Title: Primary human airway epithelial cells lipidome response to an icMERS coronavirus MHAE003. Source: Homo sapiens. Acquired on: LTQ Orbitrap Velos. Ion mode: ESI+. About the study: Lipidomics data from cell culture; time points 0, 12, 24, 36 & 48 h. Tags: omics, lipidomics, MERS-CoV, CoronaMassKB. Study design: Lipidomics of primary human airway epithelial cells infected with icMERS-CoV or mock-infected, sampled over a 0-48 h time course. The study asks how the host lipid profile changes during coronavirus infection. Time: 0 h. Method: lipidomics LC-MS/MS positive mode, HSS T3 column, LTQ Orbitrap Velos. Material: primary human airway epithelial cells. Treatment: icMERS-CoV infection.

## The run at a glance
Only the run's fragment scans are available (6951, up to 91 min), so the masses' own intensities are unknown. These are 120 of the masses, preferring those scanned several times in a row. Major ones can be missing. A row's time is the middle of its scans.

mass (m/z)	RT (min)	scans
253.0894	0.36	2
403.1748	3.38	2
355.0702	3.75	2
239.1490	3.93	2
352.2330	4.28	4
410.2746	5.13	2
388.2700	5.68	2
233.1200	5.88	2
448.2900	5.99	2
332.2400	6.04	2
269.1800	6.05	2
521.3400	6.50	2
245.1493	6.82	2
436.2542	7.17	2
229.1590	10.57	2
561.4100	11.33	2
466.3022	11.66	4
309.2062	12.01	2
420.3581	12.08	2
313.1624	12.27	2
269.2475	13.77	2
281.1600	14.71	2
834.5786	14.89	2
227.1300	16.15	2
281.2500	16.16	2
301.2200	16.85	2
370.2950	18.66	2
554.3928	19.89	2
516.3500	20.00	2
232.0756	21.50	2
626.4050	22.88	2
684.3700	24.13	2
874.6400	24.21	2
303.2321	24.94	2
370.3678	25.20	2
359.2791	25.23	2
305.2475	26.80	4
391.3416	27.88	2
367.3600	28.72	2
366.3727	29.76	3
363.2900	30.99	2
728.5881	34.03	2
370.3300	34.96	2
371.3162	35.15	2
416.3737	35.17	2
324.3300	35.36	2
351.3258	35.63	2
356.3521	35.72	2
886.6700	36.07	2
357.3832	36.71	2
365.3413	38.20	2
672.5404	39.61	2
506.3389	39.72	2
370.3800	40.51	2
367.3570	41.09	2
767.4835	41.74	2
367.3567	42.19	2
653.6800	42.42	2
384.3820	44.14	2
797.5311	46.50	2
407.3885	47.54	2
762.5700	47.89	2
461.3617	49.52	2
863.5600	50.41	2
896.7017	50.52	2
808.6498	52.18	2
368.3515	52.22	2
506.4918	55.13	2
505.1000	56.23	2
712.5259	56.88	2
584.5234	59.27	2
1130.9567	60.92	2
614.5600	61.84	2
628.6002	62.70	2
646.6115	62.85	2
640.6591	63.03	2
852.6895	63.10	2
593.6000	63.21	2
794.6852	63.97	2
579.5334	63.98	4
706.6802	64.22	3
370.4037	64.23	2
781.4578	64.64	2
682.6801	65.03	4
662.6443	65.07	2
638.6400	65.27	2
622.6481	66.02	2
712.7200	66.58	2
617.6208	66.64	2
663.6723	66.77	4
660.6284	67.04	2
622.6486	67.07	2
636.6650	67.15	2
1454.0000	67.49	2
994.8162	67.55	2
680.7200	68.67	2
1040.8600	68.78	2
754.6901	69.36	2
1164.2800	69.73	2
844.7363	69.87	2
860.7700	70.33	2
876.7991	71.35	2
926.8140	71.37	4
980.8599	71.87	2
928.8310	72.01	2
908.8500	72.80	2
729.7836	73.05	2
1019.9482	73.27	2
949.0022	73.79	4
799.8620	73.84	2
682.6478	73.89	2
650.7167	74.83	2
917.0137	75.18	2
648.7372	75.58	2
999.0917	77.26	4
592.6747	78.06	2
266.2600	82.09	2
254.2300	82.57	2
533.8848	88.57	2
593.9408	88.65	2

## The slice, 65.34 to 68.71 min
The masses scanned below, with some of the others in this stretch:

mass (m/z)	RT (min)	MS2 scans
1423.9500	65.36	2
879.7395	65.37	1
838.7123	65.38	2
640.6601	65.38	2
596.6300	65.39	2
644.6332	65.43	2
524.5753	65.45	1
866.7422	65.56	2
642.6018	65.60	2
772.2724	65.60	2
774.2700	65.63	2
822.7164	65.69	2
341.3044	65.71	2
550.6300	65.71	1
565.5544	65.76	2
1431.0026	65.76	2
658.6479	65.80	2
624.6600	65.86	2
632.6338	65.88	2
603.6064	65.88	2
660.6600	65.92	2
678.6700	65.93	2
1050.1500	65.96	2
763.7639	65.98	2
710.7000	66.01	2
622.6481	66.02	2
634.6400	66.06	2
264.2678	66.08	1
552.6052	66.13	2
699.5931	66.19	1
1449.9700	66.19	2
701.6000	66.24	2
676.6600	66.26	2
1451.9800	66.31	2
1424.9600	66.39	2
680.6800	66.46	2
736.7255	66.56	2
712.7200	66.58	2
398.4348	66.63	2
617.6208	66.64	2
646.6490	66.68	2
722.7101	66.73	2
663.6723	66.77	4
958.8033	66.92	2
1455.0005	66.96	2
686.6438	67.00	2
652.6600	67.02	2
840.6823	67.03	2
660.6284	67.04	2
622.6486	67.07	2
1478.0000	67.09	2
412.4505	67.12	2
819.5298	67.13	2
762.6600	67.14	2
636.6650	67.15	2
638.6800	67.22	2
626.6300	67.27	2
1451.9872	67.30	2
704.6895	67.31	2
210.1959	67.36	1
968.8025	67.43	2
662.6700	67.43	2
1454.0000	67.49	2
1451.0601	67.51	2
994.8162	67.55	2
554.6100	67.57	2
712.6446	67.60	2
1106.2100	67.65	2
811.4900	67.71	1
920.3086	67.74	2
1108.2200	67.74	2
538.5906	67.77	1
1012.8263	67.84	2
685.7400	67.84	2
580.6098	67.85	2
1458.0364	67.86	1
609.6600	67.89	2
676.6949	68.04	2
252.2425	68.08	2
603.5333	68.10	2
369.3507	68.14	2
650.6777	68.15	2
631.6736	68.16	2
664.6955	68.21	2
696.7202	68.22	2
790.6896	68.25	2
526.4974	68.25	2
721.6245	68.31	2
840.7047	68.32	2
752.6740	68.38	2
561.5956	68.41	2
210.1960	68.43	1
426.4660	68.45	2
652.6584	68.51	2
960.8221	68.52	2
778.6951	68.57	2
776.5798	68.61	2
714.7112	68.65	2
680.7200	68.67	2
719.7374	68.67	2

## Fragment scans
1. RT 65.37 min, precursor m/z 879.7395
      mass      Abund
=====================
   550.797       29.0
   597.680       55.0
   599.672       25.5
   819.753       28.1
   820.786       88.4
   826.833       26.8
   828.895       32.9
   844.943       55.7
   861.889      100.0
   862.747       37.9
Composition C52H99N2O8+; not identified further. Another ion of the same compound would help confirm this.

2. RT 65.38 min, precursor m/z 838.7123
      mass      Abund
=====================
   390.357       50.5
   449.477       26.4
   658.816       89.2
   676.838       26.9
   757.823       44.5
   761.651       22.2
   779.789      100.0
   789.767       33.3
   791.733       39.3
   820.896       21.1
Composition C50H96NO8+; not identified further. This scan alone may not settle the call. Much of the strong signal is not assigned to this ion.

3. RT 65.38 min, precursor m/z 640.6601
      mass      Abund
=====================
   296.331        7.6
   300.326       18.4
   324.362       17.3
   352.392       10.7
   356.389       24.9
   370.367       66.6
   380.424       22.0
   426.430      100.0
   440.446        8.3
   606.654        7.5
Best ion formula, uncertain: C41H86NO3+.
Fragment ions: 296.331 = C20H42N+; 300.326 = C19H42NO+; 324.362 = C22H46N+; 352.392 = C24H50N+; 356.389 = C23H50NO+; 370.367 = C23H48NO2+; 380.424 = C26H54N+; 426.430 = C27H56NO2+; 440.446 = C28H58NO2+

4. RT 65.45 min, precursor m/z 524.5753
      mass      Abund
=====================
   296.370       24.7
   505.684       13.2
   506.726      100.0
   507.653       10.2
Best ion formula, uncertain: C35H74NO+.

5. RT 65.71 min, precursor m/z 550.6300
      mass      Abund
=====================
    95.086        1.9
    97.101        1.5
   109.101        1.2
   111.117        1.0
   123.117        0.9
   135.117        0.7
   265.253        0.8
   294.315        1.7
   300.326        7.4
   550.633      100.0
Low-mass fragments fit 135.117 C10H15+, 123.117 C9H15+, 111.117 C8H15+, 109.101 C8H13+, 97.101 C7H13+, 95.086 C7H11+.

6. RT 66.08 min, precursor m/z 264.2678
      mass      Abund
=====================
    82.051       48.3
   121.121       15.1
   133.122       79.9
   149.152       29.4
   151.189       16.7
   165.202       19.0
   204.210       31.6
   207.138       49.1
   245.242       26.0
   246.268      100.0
No confident match or formula.

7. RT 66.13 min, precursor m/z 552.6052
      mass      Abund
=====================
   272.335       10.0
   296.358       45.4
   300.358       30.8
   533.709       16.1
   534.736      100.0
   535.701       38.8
Likely inorganic or metal-containing ion.

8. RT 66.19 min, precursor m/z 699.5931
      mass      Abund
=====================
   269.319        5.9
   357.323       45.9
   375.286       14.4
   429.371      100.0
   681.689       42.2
Best ion formula, uncertain: C45H79O5+.

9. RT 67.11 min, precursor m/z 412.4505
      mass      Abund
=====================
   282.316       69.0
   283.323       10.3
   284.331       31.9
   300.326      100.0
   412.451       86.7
Likely formula C27H58NO ([M]+, ion C27H58NO+). Likely class: Organonitrogen compounds.
Fragment ions: 282.316 = C19H40N+; 284.331 = C19H42N+; 300.326 = C19H42NO+; 412.451 = C27H58NO+ precursor

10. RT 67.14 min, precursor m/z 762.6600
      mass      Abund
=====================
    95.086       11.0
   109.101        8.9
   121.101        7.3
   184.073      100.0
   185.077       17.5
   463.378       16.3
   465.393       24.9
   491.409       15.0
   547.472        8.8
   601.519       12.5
triacylglycerol; TG 44:3; C47H84O6; [M+NH4]+.
Fragment ions: 95.086 = C7H11+; 109.101 = C8H13+; 121.101 = C9H13+; 463.378 = C29H51O4+; 465.393 = C29H53O4+; 491.409 = C31H55O4+; 547.472 = C35H63O4+; 601.519 = C39H69O4+

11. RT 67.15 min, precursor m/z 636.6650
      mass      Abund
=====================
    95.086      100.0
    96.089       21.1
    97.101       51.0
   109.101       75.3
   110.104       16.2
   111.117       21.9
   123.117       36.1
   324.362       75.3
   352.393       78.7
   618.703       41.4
Composition C42H86NO2+; not identified further.
Fragment ions: 95.086 = C7H11+; 97.101 = C7H13+; 109.101 = C8H13+; 111.117 = C8H15+; 123.117 = C9H15+; 324.362 = C22H46N+; 352.393 = C24H50N+

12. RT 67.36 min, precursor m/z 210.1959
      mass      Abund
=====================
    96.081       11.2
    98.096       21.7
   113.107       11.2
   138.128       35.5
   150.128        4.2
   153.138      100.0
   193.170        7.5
Likely formula C12H23N3 ([M+H]+, ion C12H24N3+).
Fragment ions: 96.081 = C6H10N+; 98.096 = C6H12N+; 113.107 = C6H13N2+; 138.128 = C9H16N+; 150.128 = C10H16N+; 153.138 = C9H17N2+; 193.170 = C12H21N2+

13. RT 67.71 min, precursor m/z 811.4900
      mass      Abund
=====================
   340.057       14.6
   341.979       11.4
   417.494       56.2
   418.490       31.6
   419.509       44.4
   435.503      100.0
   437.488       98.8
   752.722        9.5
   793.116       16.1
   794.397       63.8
Best ion formula, uncertain: C42H77KO10P+. Another ion of the same compound would help confirm this. Much of the strong signal is not assigned to this ion.

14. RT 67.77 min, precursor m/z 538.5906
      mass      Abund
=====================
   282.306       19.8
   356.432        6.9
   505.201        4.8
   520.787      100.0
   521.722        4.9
Best ion formula, uncertain: C36H76NO+.

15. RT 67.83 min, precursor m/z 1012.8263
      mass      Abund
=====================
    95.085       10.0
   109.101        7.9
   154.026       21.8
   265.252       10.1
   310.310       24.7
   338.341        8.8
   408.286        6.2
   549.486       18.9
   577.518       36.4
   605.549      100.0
Low-mass fragments fit 109.101 C8H13+, 95.085 C7H11+.

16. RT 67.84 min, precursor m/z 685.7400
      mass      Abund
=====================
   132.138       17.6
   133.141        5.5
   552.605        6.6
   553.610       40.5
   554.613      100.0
Likely inorganic or metal-containing ion. This scan alone may not settle the call.

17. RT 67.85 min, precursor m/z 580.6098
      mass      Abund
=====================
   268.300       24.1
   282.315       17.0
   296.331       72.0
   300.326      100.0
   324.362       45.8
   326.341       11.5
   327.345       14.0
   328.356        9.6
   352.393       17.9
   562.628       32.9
Likely inorganic or metal-containing ion. This scan alone may not settle the call.

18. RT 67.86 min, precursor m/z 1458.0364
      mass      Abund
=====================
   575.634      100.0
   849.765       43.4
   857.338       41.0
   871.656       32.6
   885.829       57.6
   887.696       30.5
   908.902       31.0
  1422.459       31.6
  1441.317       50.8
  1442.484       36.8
Best ion formula, uncertain: C81H151O17P2+. Another ion of the same compound would help confirm this. Much of the strong signal is not assigned to this ion.

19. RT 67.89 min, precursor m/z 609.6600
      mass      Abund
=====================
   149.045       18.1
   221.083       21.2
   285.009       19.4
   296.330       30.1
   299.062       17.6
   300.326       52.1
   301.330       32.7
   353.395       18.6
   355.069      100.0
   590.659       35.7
Likely inorganic or metal-containing ion. This scan alone may not settle the call.

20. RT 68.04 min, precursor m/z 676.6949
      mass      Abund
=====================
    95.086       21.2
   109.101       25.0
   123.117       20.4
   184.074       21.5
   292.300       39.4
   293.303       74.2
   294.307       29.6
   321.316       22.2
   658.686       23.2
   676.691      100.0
Precursor loses H2O to 658.686. Low-mass fragments fit 123.117 C9H15+, 109.101 C8H13+, 95.086 C7H11+.

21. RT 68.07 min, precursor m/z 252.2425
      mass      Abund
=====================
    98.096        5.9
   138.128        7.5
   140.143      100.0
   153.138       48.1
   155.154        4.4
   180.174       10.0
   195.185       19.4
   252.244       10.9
Likely formula C15H29N3 ([M+H]+, ion C15H30N3+).
Fragment ions: 98.096 = C6H12N+; 138.128 = C9H16N+; 140.143 = C9H18N+; 153.138 = C9H17N2+; 155.154 = C9H19N2+; 180.174 = C12H22N+; 195.185 = C12H23N2+; 252.244 = C15H30N3+ precursor

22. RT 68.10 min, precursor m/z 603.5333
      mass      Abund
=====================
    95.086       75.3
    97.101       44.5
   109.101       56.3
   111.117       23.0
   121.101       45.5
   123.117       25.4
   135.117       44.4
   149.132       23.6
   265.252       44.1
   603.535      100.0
Likely formula C39H72O5 ([M+H-H2O]+, ion C39H71O4+). Likely class: Glycerolipids.
Fragment ions: 95.086 = C7H11+; 97.101 = C7H13+; 109.101 = C8H13+; 111.117 = C8H15+; 121.101 = C9H13+; 123.117 = C9H15+; 135.117 = C10H15+; 149.132 = C11H17+; 265.252 = C18H33O+; 603.535 = C39H71O4+ precursor

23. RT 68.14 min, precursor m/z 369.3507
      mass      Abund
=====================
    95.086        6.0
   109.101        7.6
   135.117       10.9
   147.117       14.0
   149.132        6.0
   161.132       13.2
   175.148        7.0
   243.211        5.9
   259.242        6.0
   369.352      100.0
Composition C27H45+; not identified further. Likely class: Steroids and steroid derivatives.
Fragment ions: 95.086 = C7H11+; 109.101 = C8H13+; 135.117 = C10H15+; 147.117 = C11H15+; 149.132 = C11H17+; 161.132 = C12H17+; 175.148 = C13H19+; 243.211 = C18H27+; 259.242 = C19H31+; 369.352 = C27H45+ precursor

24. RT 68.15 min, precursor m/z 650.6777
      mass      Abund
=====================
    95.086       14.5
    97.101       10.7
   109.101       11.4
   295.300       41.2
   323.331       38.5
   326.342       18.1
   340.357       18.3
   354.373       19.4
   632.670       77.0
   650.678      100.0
Best ion formula, uncertain: C43H88NO2+.
Fragment ions: 95.086 = C7H11+; 97.101 = C7H13+; 109.101 = C8H13+; 295.300 = C20H39O+; 323.331 = C22H43O+; 326.342 = C21H44NO+; 340.357 = C22H46NO+; 354.373 = C23H48NO+; 632.670 = C43H86NO+; 650.678 = C43H88NO2+ precursor

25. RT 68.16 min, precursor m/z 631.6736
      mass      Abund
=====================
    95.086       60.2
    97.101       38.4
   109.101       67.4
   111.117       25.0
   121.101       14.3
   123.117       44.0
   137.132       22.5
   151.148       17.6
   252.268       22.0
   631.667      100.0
Tentative formulas, best first: C44H87O+, score 0.34. Low-mass fragments fit 151.148 C11H19+, 137.132 C10H17+, 123.117 C9H15+, 121.101 C9H13+, 111.117 C8H15+, 109.101 C8H13+, 97.101 C7H13+, 95.086 C7H11+.

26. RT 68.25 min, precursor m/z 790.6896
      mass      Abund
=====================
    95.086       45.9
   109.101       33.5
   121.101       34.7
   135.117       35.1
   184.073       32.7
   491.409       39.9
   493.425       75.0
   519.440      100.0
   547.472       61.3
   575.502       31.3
triacylglycerol; TG 46:3; C49H88O6; [M+NH4]+.
Fragment ions: 95.086 = C7H11+; 109.101 = C8H13+; 121.101 = C9H13+; 135.117 = C10H15+; 491.409 = C31H55O4+; 493.425 = C31H57O4+; 519.440 = C33H59O4+; 547.472 = C35H63O4+; 575.502 = C37H67O4+

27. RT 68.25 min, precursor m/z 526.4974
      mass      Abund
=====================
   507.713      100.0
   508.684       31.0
Likely inorganic or metal-containing ion. This scan alone may not settle the call.

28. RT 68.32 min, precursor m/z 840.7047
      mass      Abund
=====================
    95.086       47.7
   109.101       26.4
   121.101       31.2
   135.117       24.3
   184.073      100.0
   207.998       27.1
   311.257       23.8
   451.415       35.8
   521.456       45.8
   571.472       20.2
Level 3: TG 50:6 | C53H90O6 | [M+NH4]+.
Fragment ions: 95.086 = C7H11+; 109.101 = C8H13+; 121.101 = C9H13+; 135.117 = C10H15+; 311.257 = C19H35O3+; 451.415 = C29H55O3+; 521.456 = C33H61O4+; 571.472 = C37H63O4+

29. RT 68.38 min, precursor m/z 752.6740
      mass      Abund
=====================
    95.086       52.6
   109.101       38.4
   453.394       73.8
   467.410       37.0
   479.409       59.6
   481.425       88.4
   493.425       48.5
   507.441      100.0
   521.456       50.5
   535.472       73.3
Lipid: TG 43:1 (C46H86O6, [M+NH4]+).
Fragment ions: 95.086 = C7H11+; 109.101 = C8H13+; 453.394 = C28H53O4+; 467.410 = C29H55O4+; 479.409 = C30H55O4+; 481.425 = C30H57O4+; 493.425 = C31H57O4+; 507.441 = C32H59O4+; 521.456 = C33H61O4+; 535.472 = C34H63O4+

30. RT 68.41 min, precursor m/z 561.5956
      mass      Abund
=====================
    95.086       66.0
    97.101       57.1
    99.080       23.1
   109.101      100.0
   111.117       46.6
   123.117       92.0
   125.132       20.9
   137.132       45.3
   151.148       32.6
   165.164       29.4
Best ion formula, uncertain: C39H77O+.
Fragment ions: 95.086 = C7H11+; 97.101 = C7H13+; 99.080 = C6H11O+; 109.101 = C8H13+; 111.117 = C8H15+; 123.117 = C9H15+; 125.132 = C9H17+; 137.132 = C10H17+; 151.148 = C11H19+; 165.164 = C12H21+
Candidates for C39H76O [M+H]+, with the chance of each: nonatriacont-30-en-2-one, CCCCCCCCC=CCCCCCCCCCCCCCCCCCCCCCCCCCCCC(C)=O, p=35%; something else, p=65%

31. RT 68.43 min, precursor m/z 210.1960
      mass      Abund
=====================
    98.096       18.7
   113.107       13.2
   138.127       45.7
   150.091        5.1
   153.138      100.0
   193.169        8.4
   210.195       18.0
Likely formula C12H23N3 ([M+H]+, ion C12H24N3+).
Fragment ions: 98.096 = C6H12N+; 113.107 = C6H13N2+; 138.127 = C9H16N+; 153.138 = C9H17N2+; 193.169 = C12H21N2+; 210.195 = C12H24N3+ precursor

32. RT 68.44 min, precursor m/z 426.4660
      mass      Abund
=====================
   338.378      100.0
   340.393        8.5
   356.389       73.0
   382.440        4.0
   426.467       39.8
Composition C28H60NO+; not identified further. Likely class: Organonitrogen compounds.
Fragment ions: 338.378 = C23H48N+; 340.393 = C23H50N+; 356.389 = C23H50NO+; 382.440 = C26H56N+; 426.467 = C28H60NO+ precursor

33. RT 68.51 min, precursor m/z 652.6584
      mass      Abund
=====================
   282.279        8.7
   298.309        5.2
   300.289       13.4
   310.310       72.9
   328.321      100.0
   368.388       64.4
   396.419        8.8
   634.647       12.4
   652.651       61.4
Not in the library, but it fragments like Cer 44:1;O2 offset by -26.0157 = -C2H2. Formula C42H85NO3, [M+H]+. Treat the relationship as a lead only.
Fragment ions: 298.309 = C19H40NO+; 310.310 = C20H40NO+; 328.321 = C20H42NO2+; 368.388 = C24H50NO+; 634.647 = C42H84NO2+

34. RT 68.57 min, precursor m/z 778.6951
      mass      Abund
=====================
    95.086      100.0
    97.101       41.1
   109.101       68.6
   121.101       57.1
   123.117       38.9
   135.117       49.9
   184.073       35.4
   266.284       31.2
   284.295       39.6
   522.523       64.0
Level 4: C48H92NO6+.
Fragment ions: 95.086 = C7H11+; 97.101 = C7H13+; 109.101 = C8H13+; 121.101 = C9H13+; 123.117 = C9H15+; 135.117 = C10H15+; 266.284 = C18H36N+; 284.295 = C18H38NO+; 522.523 = C34H68NO2+

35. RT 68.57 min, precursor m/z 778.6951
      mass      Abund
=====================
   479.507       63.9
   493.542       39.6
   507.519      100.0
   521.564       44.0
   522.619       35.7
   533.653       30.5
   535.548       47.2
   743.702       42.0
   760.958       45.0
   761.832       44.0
Best ion formula, uncertain: C48H92NO6+. This scan alone may not settle the call.

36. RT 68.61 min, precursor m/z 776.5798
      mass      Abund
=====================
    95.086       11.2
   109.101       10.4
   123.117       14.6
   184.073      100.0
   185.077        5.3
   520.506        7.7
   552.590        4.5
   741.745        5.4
Likely the lipid PS O-36:1 (C42H82NO9P, [M+H]+).
Fragment ions: 95.086 = C7H11+; 109.101 = C8H13+; 123.117 = C9H15+; 184.073 = C5H15NO4P+; 520.506 = C34H66NO2+

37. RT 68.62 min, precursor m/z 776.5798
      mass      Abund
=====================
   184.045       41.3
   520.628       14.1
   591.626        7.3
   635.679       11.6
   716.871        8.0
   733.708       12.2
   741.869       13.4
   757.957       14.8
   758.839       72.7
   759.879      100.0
Best ion formula, uncertain: C42H83NO9P+. This scan alone may not settle the call. Much of the strong signal is not assigned to this ion.

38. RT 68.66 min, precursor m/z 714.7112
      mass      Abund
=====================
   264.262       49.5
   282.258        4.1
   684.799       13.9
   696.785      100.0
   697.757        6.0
Composition C48H92NO2+; not identified further. This scan alone may not settle the call. Much of the strong signal is not assigned to this ion.

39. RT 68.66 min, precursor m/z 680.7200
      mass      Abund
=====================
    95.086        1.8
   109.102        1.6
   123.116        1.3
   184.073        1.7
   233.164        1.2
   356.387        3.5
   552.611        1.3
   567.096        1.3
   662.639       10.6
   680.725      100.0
Low-mass fragments fit 123.116 C9H15+, 109.102 C8H13+, 95.086 C7H11+.

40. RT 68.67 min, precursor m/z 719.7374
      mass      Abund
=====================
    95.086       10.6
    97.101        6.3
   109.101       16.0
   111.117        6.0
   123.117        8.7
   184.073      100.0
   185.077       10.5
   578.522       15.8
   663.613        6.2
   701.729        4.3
Low-mass fragments fit 123.117 C9H15+, 111.117 C8H15+, 109.101 C8H13+, 97.101 C7H13+, 95.086 C7H11+.

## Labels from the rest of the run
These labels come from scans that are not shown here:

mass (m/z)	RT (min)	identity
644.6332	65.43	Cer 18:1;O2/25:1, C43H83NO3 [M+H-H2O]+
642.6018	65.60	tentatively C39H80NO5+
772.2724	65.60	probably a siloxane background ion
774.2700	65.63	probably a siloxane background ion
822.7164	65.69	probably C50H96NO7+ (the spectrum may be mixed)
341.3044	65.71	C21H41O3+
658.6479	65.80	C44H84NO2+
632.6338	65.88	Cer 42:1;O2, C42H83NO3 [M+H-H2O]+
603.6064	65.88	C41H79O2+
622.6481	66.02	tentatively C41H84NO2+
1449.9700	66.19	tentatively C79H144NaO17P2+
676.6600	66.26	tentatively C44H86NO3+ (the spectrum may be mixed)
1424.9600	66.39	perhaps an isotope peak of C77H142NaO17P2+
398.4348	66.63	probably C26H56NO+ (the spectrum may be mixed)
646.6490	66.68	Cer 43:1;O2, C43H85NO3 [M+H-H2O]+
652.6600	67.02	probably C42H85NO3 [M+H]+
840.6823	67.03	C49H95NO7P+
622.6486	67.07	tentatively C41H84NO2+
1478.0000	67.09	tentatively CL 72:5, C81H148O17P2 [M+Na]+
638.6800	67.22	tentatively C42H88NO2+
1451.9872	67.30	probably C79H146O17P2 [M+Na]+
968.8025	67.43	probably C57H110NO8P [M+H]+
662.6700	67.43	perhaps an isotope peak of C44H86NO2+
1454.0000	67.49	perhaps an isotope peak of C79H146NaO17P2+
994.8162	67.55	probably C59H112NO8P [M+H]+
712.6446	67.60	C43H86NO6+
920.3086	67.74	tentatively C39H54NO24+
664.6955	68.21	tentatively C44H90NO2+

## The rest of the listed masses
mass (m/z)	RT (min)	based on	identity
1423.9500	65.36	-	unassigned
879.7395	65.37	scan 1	probably C52H99N2O8+
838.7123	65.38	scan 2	probably C50H96NO8+ (the spectrum may be mixed)
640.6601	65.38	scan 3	tentatively C41H86NO3+
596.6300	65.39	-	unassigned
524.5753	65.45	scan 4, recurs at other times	tentatively C35H74NO+ (perhaps background, or a peak's tail)
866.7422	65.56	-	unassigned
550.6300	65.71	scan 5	unassigned
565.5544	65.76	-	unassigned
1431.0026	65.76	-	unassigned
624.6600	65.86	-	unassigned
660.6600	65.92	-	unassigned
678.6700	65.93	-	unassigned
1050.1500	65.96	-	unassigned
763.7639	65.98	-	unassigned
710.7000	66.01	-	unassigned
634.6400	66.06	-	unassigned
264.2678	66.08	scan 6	unassigned
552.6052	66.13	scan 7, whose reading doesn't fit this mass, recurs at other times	unassigned (perhaps background, or a peak's tail)
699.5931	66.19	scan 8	tentatively C45H79O5+
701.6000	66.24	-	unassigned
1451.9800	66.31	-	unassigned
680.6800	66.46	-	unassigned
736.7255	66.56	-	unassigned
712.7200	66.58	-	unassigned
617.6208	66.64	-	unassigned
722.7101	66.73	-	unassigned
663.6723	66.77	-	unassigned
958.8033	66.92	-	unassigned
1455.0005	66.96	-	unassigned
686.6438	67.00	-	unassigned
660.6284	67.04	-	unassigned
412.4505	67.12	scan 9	probably C27H58NO [M]+
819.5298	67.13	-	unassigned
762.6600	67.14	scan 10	TG 44:3, C47H84O6 [M+NH4]+
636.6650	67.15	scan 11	C42H86NO2+
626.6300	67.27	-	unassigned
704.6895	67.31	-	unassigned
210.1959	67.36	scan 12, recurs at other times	probably C12H23N3 [M+H]+ (perhaps background, or a peak's tail)
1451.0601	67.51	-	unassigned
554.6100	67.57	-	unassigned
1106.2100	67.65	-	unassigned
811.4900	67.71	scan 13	tentatively C42H77KO10P+ (the spectrum may be mixed)
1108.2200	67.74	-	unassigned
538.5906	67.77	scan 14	tentatively C36H76NO+
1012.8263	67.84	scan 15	unassigned
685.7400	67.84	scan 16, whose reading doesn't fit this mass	unassigned
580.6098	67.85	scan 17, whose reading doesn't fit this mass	unassigned
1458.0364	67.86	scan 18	tentatively C81H151O17P2+ (the spectrum may be mixed)
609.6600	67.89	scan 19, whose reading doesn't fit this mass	unassigned
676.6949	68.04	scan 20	unassigned
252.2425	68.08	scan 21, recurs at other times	probably C15H29N3 [M+H]+ (perhaps background, or a peak's tail)
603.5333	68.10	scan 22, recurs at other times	probably C39H72O5 [M+H-H2O]+ (perhaps background, or a peak's tail)
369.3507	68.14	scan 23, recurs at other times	C27H45+ (perhaps background, or a peak's tail)
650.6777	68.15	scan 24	tentatively C43H88NO2+
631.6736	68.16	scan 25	unassigned
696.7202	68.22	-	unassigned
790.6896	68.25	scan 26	TG 46:3, C49H88O6 [M+NH4]+
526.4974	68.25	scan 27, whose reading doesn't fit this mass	unassigned
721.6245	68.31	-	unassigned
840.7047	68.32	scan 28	TG 50:6, C53H90O6 [M+NH4]+
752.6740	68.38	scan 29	TG 43:1, C46H86O6 [M+NH4]+
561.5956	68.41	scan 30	tentatively C39H77O+
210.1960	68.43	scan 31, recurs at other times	probably C12H23N3 [M+H]+ (perhaps background, or a peak's tail)
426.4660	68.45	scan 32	C28H60NO+
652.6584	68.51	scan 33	probably C42H85NO3 [M+H]+
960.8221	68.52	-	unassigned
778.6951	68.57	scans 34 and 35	C48H92NO6+
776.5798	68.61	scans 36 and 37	likely PS O-36:1, C42H82NO9P [M+H]+
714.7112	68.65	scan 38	probably C48H92NO2+ (the spectrum may be mixed)
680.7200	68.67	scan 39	unassigned
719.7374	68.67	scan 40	unassigned